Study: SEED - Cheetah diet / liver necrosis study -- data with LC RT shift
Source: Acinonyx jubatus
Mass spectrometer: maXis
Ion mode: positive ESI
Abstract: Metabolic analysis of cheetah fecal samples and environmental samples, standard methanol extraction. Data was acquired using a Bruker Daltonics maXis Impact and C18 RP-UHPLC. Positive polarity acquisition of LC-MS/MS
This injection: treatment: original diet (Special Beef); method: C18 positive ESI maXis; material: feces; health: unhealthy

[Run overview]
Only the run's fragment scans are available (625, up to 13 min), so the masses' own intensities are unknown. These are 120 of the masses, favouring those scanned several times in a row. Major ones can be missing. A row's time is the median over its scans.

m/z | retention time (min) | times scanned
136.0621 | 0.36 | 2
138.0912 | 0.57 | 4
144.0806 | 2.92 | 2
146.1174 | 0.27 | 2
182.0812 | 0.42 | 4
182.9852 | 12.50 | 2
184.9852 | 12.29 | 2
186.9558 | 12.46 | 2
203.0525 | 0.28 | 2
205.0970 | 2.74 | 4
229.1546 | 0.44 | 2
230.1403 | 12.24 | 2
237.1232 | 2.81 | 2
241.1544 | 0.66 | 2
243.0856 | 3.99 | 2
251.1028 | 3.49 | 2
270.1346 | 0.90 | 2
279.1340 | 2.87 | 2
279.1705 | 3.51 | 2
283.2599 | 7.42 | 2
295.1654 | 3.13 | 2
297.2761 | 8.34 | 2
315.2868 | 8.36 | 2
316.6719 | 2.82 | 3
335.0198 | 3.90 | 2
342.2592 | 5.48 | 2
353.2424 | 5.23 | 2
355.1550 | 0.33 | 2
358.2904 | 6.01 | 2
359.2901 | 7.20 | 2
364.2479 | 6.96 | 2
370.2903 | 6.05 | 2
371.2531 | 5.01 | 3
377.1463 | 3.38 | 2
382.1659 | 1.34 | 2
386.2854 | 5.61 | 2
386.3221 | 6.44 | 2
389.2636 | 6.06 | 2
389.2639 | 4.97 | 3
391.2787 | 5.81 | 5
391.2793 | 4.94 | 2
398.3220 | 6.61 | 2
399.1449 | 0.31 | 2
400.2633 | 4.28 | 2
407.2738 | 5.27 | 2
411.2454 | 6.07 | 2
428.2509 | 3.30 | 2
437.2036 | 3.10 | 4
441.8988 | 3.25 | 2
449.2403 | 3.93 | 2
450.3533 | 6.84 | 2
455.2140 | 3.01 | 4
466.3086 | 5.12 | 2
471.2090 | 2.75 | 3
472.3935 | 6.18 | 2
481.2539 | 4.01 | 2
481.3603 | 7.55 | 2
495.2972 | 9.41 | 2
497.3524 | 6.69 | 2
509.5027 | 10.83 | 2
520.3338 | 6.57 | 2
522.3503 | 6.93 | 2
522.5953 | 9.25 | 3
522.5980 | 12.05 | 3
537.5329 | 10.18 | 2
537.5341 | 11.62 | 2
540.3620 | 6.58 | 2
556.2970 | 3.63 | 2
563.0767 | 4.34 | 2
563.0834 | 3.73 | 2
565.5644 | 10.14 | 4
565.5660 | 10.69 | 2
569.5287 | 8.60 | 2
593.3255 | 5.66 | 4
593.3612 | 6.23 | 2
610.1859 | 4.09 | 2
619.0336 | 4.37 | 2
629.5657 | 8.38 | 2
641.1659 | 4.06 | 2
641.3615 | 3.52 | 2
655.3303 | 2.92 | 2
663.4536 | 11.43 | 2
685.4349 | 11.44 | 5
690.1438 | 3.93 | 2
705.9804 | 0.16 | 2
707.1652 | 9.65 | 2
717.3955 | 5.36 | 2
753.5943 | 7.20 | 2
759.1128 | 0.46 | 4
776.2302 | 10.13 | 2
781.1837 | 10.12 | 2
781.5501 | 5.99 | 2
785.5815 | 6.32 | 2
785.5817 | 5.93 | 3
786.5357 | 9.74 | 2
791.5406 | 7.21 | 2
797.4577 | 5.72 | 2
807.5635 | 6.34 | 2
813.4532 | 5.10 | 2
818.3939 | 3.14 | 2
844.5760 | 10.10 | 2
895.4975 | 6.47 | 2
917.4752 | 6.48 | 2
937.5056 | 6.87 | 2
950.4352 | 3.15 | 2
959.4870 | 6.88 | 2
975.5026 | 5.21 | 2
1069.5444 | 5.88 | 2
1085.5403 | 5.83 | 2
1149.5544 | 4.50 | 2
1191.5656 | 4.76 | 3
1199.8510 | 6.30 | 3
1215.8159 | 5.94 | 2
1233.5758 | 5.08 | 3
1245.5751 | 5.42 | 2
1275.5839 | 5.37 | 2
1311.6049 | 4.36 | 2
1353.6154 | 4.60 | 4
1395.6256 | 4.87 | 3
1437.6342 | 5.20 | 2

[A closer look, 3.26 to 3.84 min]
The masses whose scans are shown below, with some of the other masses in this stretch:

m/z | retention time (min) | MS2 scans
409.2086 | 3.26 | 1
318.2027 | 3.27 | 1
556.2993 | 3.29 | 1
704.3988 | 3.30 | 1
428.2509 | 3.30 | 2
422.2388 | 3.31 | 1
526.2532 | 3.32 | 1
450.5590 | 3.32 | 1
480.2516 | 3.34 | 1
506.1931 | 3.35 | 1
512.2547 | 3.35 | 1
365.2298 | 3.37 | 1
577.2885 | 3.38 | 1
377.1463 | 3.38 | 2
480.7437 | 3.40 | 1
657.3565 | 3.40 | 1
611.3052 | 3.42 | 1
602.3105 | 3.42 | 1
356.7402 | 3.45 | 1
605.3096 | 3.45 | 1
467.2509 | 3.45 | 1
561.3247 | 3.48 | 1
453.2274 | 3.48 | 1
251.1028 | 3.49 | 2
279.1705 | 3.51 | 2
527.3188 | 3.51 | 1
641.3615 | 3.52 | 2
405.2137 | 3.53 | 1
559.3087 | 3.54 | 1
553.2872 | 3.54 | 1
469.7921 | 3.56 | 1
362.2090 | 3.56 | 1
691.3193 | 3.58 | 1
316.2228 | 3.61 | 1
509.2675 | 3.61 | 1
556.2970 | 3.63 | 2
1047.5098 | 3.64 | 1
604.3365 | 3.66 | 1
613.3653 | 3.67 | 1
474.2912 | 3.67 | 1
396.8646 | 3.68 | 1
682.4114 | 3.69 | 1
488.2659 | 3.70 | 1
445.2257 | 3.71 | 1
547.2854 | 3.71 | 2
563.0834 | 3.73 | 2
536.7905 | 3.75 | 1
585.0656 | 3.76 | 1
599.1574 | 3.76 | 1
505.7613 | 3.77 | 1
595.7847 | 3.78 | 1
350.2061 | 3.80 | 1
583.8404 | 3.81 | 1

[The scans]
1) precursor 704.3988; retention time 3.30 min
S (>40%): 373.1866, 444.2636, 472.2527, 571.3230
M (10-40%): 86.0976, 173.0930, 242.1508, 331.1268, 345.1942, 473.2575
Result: By mass alone: 86.0976 C5H12N+. Commonly read as 86.0976 (leucine or isoleucine immonium), though other structures fit.

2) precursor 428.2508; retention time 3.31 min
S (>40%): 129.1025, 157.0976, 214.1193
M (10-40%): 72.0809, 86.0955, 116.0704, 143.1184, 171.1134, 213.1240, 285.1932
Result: Tentatively CC(C)C(NC(=O)CN)C(=O)NCC(=O)NC(C(=O)N1CCCC1C(=O)O)C(C)C or a related isomer (C19H33N5O6, [M+H]+).
Peak assignments:
213.1240 C10H17N2O3+
171.1134 C8H15N2O2+
157.0976 C7H13N2O2+
143.1184 C7H15N2O+
129.1025 C6H13N2O+
116.0704 C5H10NO2+
86.0955 C5H12N+
72.0809 C4H10N+

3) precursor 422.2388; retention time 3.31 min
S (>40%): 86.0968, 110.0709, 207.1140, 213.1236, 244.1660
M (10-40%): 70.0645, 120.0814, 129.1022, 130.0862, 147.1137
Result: By mass alone: 86.0968 C5H12N+, 70.0645 C4H8N+. Commonly read as 86.0968 (leucine or isoleucine immonium), 70.0645 (proline immonium), though other structures fit.

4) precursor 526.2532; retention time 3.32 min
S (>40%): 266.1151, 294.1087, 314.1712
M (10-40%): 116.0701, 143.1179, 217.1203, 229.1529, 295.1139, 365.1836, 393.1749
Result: By mass alone: 116.0701 C5H10NO2+. Candidate ion formulas, none certain: C28H36N3O7+ 0.25.

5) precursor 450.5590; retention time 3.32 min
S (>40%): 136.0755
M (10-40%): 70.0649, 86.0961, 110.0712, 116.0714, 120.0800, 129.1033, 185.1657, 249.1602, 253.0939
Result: By mass alone: 116.0714 C5H10NO2+, 86.0961 C5H12N+, 70.0649 C4H8N+. Commonly read as 86.0961 (leucine or isoleucine immonium), 70.0649 (proline immonium), though other structures fit.

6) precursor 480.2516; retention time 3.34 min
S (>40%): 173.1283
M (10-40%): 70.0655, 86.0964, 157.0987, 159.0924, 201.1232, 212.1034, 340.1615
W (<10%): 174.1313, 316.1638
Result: By mass alone: 86.0964 C5H12N+, 70.0655 C4H8N+. Commonly read as 86.0964 (leucine or isoleucine immonium), though other structures fit.

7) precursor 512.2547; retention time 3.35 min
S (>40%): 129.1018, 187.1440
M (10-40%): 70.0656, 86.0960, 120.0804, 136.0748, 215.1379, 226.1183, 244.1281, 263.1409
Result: By mass alone: 86.0960 C5H12N+, 70.0656 C4H8N+. Commonly read as 70.0656 (proline immonium), though other structures fit.

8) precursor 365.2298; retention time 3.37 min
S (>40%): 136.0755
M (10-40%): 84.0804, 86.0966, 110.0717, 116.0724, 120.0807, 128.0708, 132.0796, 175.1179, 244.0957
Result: By mass alone: 86.0966 C5H12N+, 84.0804 C5H10N+. Commonly read as 86.0966 (leucine or isoleucine immonium), 84.0804 (lysine or pipecolate immonium), though other structures fit.

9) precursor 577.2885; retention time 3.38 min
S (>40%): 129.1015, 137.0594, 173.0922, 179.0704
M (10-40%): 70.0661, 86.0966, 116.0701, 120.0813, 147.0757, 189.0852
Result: By mass alone: 116.0701 C5H10NO2+, 86.0966 C5H12N+, 70.0661 C4H8N+. Commonly read as 86.0966 (leucine or isoleucine immonium), 70.0661 (proline immonium), though other structures fit.

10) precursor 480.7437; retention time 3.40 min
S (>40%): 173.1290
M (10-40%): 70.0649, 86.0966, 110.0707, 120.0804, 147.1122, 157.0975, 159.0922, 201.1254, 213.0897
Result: By mass alone: 86.0966 C5H12N+, 70.0649 C4H8N+.

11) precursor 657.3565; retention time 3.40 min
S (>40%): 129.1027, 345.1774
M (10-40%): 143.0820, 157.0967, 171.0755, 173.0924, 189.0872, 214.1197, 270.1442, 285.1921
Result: Not annotated.

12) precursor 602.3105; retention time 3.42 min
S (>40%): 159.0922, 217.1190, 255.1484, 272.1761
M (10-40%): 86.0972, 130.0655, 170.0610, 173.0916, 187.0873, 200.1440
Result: By mass alone: 86.0972 C5H12N+. Commonly read as 86.0972 (leucine or isoleucine immonium), though other structures fit.

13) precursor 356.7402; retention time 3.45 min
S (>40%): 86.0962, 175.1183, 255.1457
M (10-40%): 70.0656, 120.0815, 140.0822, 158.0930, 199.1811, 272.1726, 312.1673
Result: By mass alone: 86.0962 C5H12N+, 70.0656 C4H8N+. Commonly read as 86.0962 (leucine or isoleucine immonium), 70.0656 (proline immonium), though other structures fit.

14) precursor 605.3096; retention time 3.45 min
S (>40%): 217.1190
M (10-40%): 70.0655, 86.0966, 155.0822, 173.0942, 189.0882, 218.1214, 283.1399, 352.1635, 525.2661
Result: By mass alone: 86.0966 C5H12N+, 70.0655 C4H8N+.

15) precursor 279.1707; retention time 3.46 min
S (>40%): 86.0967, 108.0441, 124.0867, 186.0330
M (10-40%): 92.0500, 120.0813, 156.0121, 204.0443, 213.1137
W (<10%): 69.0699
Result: Tentatively H-Ile-Phe, CCC(C)C(N)C(=O)NC(Cc1ccccc1)C(=O)O or a related isomer (C15H22N2O3, [M+H]+).
Peak assignments:
120.0813 C8H10N+
108.0441 C6H6NO+
92.0500 C6H6N+
86.0967 C5H12N+
69.0699 C5H9+
Candidates for C15H22N2O3 [M+H]+, with the chance of each:
H-Ile-Phe, CCC(C)C(N)C(=O)NC(Cc1ccccc1)C(=O)O, p=27%
H-Leu-Phe-OH, CC(C)CC(N)C(=O)NC(Cc1ccccc1)C(=O)O, p=7%
other, p=66%

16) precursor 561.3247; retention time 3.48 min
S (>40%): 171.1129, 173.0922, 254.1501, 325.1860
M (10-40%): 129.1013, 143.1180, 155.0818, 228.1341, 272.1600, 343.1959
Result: Tentative composition C24H45N6O9+.
Peak assignments:
272.1600 C12H22N3O4+
228.1341 C10H18N3O3+
173.0922 C7H13N2O3+
171.1129 C8H15N2O2+
155.0818 C7H11N2O2+
143.1180 C7H15N2O+
129.1013 C6H13N2O+

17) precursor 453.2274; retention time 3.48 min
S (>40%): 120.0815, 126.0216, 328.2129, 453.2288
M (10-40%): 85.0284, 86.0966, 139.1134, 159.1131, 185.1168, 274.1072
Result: Ion C19H37N2O8S+, likely [M+H]+ of C19H36N2O8S; structure open.
Peak assignments:
453.2288 C19H37N2O8S+ (precursor)
328.2129 C17H30NO5+
274.1072 C12H20NO4S+
185.1168 C10H17O3+
159.1131 C7H15N2O2+
126.0216 C2H8NO3S+
120.0815 C8H10N+
86.0966 C5H12N+
85.0284 C4H5O2+
Candidates for C19H36N2O8S [M+H]+, with the chance of each:
C[N+](C)(C)CC(CC(=O)[O-])OC(=O)CCCCCCCCC(=O)NCCS(=O)(=O)O (in silico), p=21%
other, p=79%

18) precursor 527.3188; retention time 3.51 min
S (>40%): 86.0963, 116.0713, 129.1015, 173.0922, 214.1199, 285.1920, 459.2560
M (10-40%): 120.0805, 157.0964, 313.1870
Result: Ion C24H43N6O7+, likely [M+H]+ of C24H42N6O7; structure open. A better scan would help confirm this.
Peak assignments:
459.2560 C19H35N6O7+ loss of C5H8
313.1870 C14H25N4O4+
173.0922 C7H13N2O3+
157.0964 C7H13N2O2+
129.1015 C6H13N2O+
120.0805 C8H10N+
116.0713 C5H10NO2+
86.0963 C5H12N+
Candidates for C24H42N6O7 [M+H]+, with the chance of each:
CC(C)C(NC(=O)CN)C(=O)NCC(=O)NC(C(=O)NC(C(=O)N1CCCC1C(=O)O)C(C)C)C(C)C (in silico), p=12%
other, p=88%

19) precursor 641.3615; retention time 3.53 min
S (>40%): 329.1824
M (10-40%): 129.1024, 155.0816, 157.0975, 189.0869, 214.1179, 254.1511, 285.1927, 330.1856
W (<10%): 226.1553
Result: Tentatively CC(C)C(NC(=O)CN)C(=O)NCC(=O)NC(C(=O)N1CCCC1C(=O)NCC(=O)NC(C(=O)NCC(=O)O)C(C)C)C(C)C or a related isomer (C28H48N8O9, [M+H]+). Likely class: Polypeptides.
Peak assignments:
226.1553 C11H20N3O2+
214.1179 C9H16N3O3+
157.0975 C7H13N2O2+
155.0816 C7H11N2O2+
129.1024 C6H13N2O+

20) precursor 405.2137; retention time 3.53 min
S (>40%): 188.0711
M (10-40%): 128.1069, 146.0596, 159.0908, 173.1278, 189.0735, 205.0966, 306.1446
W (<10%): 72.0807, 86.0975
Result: [M+H]+ of C20H28N4O5; probably CC(C)C(N)C(=O)NC(C(=O)NC(Cc1c[nH]c2ccccc12)C(=O)O)C(C)O or a near isomer. Likely class: Polypeptides.
Peak assignments:
306.1446 C15H20N3O4+ loss of C5H9NO
205.0966 C11H13N2O2+
188.0711 C11H10NO2+
173.1278 C8H17N2O2+
159.0908 C10H11N2+
146.0596 C9H8NO+
128.1069 C7H14NO+
86.0975 C5H12N+
72.0807 C4H10N+

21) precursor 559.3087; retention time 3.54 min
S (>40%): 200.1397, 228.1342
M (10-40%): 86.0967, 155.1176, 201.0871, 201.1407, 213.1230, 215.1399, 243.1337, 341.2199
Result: Ion C24H43N6O9+, likely [M+H]+ of C24H42N6O9; structure open.
Peak assignments:
228.1342 C10H18N3O3+
213.1230 C10H17N2O3+
200.1397 C9H18N3O2+
155.1176 C8H15N2O+
86.0967 C5H12N+

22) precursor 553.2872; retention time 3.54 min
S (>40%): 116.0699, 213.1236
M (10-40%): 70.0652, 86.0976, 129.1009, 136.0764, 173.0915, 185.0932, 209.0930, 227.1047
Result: By mass alone: 116.0699 C5H10NO2+, 86.0976 C5H12N+, 70.0652 C4H8N+. Commonly read as 86.0976 (leucine or isoleucine immonium), 70.0652 (proline immonium), though other structures fit.

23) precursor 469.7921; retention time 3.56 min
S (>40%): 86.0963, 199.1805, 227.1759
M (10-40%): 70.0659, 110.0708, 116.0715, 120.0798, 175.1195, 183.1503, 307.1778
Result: By mass alone: 116.0715 C5H10NO2+, 86.0963 C5H12N+, 70.0659 C4H8N+. Commonly read as 86.0963 (leucine or isoleucine immonium), 70.0659 (proline immonium), though other structures fit.

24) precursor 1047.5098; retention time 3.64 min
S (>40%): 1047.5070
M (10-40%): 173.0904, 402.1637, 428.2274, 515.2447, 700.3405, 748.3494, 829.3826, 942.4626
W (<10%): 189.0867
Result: Tentatively Bremelanotide, CCCCC(NC(C)=O)C(=O)NC1CC(=O)NCCCCC(C(=O)O)NC(=O)C(Cc2c[nH]c3ccccc23)NC(=O)C(CCCNC(=N)N)NC(=O)C(Cc2ccccc2)NC(=O)C(Cc2cnc[nH]2)NC1=O or a related isomer (C50H68N14O10, [M+Na]+).

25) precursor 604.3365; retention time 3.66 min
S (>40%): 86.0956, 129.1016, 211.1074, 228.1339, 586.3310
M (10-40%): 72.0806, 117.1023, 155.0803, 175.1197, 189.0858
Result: By mass alone: 117.1023 C5H13N2O+, 86.0956 C5H12N+, 72.0806 C4H10N+. Commonly read as 86.0956 (leucine or isoleucine immonium), though other structures fit.

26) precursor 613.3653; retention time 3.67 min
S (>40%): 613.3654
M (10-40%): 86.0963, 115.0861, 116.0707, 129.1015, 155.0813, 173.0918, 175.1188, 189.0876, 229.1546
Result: Ion C27H49N8O8+, likely [M+H]+ of C27H48N8O8; structure open.
Peak assignments:
613.3654 C27H49N8O8+ (precursor)
229.1546 C11H21N2O3+
175.1188 C6H15N4O2+
173.0918 C7H13N2O3+
155.0813 C7H11N2O2+
129.1015 C6H13N2O+
116.0707 C5H10NO2+
115.0861 C5H11N2O+
86.0963 C5H12N+

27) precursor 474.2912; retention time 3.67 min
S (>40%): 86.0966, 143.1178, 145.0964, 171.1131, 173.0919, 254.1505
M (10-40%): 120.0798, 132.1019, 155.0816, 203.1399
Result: Ion C21H40N5O7+, likely [M+H]+ of C21H39N5O7; structure open. Likely class: Carboxylic acids and derivatives.
Peak assignments:
203.1399 C9H19N2O3+
173.0919 C7H13N2O3+
171.1131 C8H15N2O2+
155.0816 C7H11N2O2+
145.0964 C6H13N2O2+
143.1178 C7H15N2O+
132.1019 C6H14NO2+
120.0798 C8H10N+
86.0966 C5H12N+

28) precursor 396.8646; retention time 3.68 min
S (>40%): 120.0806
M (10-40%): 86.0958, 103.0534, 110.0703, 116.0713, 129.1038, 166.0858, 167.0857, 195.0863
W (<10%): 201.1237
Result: By mass alone: 116.0713 C5H10NO2+, 86.0958 C5H12N+. Commonly read as 86.0958 (leucine or isoleucine immonium), though other structures fit.

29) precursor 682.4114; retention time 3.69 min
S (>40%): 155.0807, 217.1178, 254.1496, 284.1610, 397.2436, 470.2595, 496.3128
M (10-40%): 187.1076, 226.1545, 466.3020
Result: Ion C32H56N7O9+, likely [M+H]+ of C32H55N7O9; structure open.
Peak assignments:
254.1496 C12H20N3O3+
226.1545 C11H20N3O2+
187.1076 C8H15N2O3+
155.0807 C7H11N2O2+

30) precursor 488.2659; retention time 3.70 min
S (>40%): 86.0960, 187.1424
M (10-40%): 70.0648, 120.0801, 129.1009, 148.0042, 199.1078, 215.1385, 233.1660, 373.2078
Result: By mass alone: 86.0960 C5H12N+, 70.0648 C4H8N+. Commonly read as 86.0960 (leucine or isoleucine immonium), 70.0648 (proline immonium), though other structures fit.

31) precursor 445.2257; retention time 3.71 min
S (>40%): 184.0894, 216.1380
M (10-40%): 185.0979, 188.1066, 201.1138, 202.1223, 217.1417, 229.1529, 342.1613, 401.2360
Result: Neutral losses: CO2 to 401.2360.

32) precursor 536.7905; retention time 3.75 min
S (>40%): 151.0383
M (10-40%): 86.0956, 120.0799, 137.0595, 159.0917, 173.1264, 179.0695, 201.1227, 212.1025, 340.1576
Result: By mass alone: 86.0956 C5H12N+. Commonly read as 86.0956 (leucine or isoleucine immonium), though other structures fit.

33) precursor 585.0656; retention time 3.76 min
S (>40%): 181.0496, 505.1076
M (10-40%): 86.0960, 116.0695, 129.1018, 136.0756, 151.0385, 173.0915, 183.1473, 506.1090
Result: By mass alone: 116.0695 C5H10NO2+, 86.0960 C5H12N+. Commonly read as 86.0960 (leucine or isoleucine immonium), though other structures fit.

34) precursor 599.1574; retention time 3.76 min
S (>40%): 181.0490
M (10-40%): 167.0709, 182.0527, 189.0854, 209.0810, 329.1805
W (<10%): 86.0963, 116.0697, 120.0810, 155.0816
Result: By mass alone: 116.0697 C5H10NO2+, 86.0963 C5H12N+.

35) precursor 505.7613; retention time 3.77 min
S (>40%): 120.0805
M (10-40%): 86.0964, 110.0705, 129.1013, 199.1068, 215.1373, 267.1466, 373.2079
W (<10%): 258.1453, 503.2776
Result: By mass alone: 86.0964 C5H12N+.

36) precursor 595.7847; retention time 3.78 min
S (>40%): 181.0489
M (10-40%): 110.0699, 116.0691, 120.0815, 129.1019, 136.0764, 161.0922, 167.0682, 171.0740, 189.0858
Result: By mass alone: 116.0691 C5H10NO2+.

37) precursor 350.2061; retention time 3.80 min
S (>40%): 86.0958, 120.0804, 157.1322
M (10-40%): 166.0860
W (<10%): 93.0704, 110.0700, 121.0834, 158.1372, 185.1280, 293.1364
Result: Tentatively Ile-Ala-Phe, CCC(C)C(N)C(=O)NC(C)C(=O)NC(Cc1ccccc1)C(=O)O or a related isomer (C18H27N3O4, [M+H]+). Likely class: Polypeptides.
Peak assignments:
185.1280 C9H17N2O2+
166.0860 C9H12NO2+
157.1322 C8H17N2O+
120.0804 C8H10N+
110.0700 C5H8N3+
93.0704 C7H9+
86.0958 C5H12N+

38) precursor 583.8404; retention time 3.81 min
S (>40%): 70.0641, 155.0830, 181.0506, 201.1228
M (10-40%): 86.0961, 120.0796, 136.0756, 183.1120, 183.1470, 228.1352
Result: By mass alone: 86.0961 C5H12N+, 70.0641 C4H8N+. Commonly read as 86.0961 (leucine or isoleucine immonium), 70.0641 (proline immonium), though other structures fit.

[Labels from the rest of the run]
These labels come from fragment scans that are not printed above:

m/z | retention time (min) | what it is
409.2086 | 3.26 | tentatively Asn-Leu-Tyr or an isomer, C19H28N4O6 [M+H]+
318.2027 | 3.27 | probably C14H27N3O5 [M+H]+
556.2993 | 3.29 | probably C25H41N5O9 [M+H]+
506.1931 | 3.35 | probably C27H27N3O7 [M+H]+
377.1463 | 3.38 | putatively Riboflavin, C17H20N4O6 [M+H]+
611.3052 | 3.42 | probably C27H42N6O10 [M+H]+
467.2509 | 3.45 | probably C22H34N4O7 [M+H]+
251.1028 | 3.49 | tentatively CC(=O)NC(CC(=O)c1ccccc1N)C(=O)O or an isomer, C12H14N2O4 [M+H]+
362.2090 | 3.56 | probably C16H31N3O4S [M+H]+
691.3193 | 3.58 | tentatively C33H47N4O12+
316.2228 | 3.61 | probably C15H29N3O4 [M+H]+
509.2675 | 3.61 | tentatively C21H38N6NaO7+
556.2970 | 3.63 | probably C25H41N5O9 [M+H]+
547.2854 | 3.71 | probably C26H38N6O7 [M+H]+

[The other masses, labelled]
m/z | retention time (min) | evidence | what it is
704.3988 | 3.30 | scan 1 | unlabelled
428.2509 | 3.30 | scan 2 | tentatively CC(C)C(NC(=O)CN)C(=O)NCC(=O)NC(C(=O)N1CCCC1C(=O)O)C(C)C or an isomer, C19H33N5O6 [M+H]+
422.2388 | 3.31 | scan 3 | unlabelled
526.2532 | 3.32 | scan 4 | unlabelled
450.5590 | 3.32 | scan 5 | unlabelled
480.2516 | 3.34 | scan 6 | unlabelled
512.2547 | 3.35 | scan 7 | unlabelled
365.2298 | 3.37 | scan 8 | unlabelled
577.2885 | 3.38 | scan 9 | unlabelled
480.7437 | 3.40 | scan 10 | unlabelled
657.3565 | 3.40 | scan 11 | unlabelled
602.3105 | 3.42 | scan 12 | unlabelled
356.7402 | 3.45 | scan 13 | unlabelled
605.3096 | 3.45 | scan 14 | unlabelled
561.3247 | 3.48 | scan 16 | tentatively C24H45N6O9+
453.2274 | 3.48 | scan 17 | probably C19H36N2O8S [M+H]+
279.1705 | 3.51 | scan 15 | tentatively H-Ile-Phe or an isomer, C15H22N2O3 [M+H]+
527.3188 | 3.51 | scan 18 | probably C24H42N6O7 [M+H]+
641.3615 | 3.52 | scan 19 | tentatively CC(C)C(NC(=O)CN)C(=O)NCC(=O)NC(C(=O)N1CCCC1C(=O)NCC(=O)NC(C(=O)NCC(=O)O)C(C)C)C(C)C or an isomer, C28H48N8O9 [M+H]+
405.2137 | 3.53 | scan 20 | likely CC(C)C(N)C(=O)NC(C(=O)NC(Cc1c[nH]c2ccccc12)C(=O)O)C(C)O or an isomer, C20H28N4O5 [M+H]+
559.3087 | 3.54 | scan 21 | probably C24H42N6O9 [M+H]+
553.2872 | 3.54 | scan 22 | unlabelled
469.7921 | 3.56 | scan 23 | unlabelled
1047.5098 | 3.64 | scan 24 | tentatively Bremelanotide or an isomer, C50H68N14O10 [M+Na]+
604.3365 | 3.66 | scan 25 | unlabelled
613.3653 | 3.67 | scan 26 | probably C27H48N8O8 [M+H]+
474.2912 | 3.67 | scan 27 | probably C21H39N5O7 [M+H]+
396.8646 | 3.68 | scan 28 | unlabelled
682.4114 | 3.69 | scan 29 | probably C32H55N7O9 [M+H]+
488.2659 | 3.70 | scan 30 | unlabelled
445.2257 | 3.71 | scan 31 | unlabelled
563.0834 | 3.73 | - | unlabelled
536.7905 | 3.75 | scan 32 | unlabelled
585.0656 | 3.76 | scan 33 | unlabelled
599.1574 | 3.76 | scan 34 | unlabelled
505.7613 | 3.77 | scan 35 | unlabelled
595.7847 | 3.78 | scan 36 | unlabelled
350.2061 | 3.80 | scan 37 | tentatively Ile-Ala-Phe or an isomer, C18H27N3O4 [M+H]+
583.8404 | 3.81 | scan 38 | unlabelled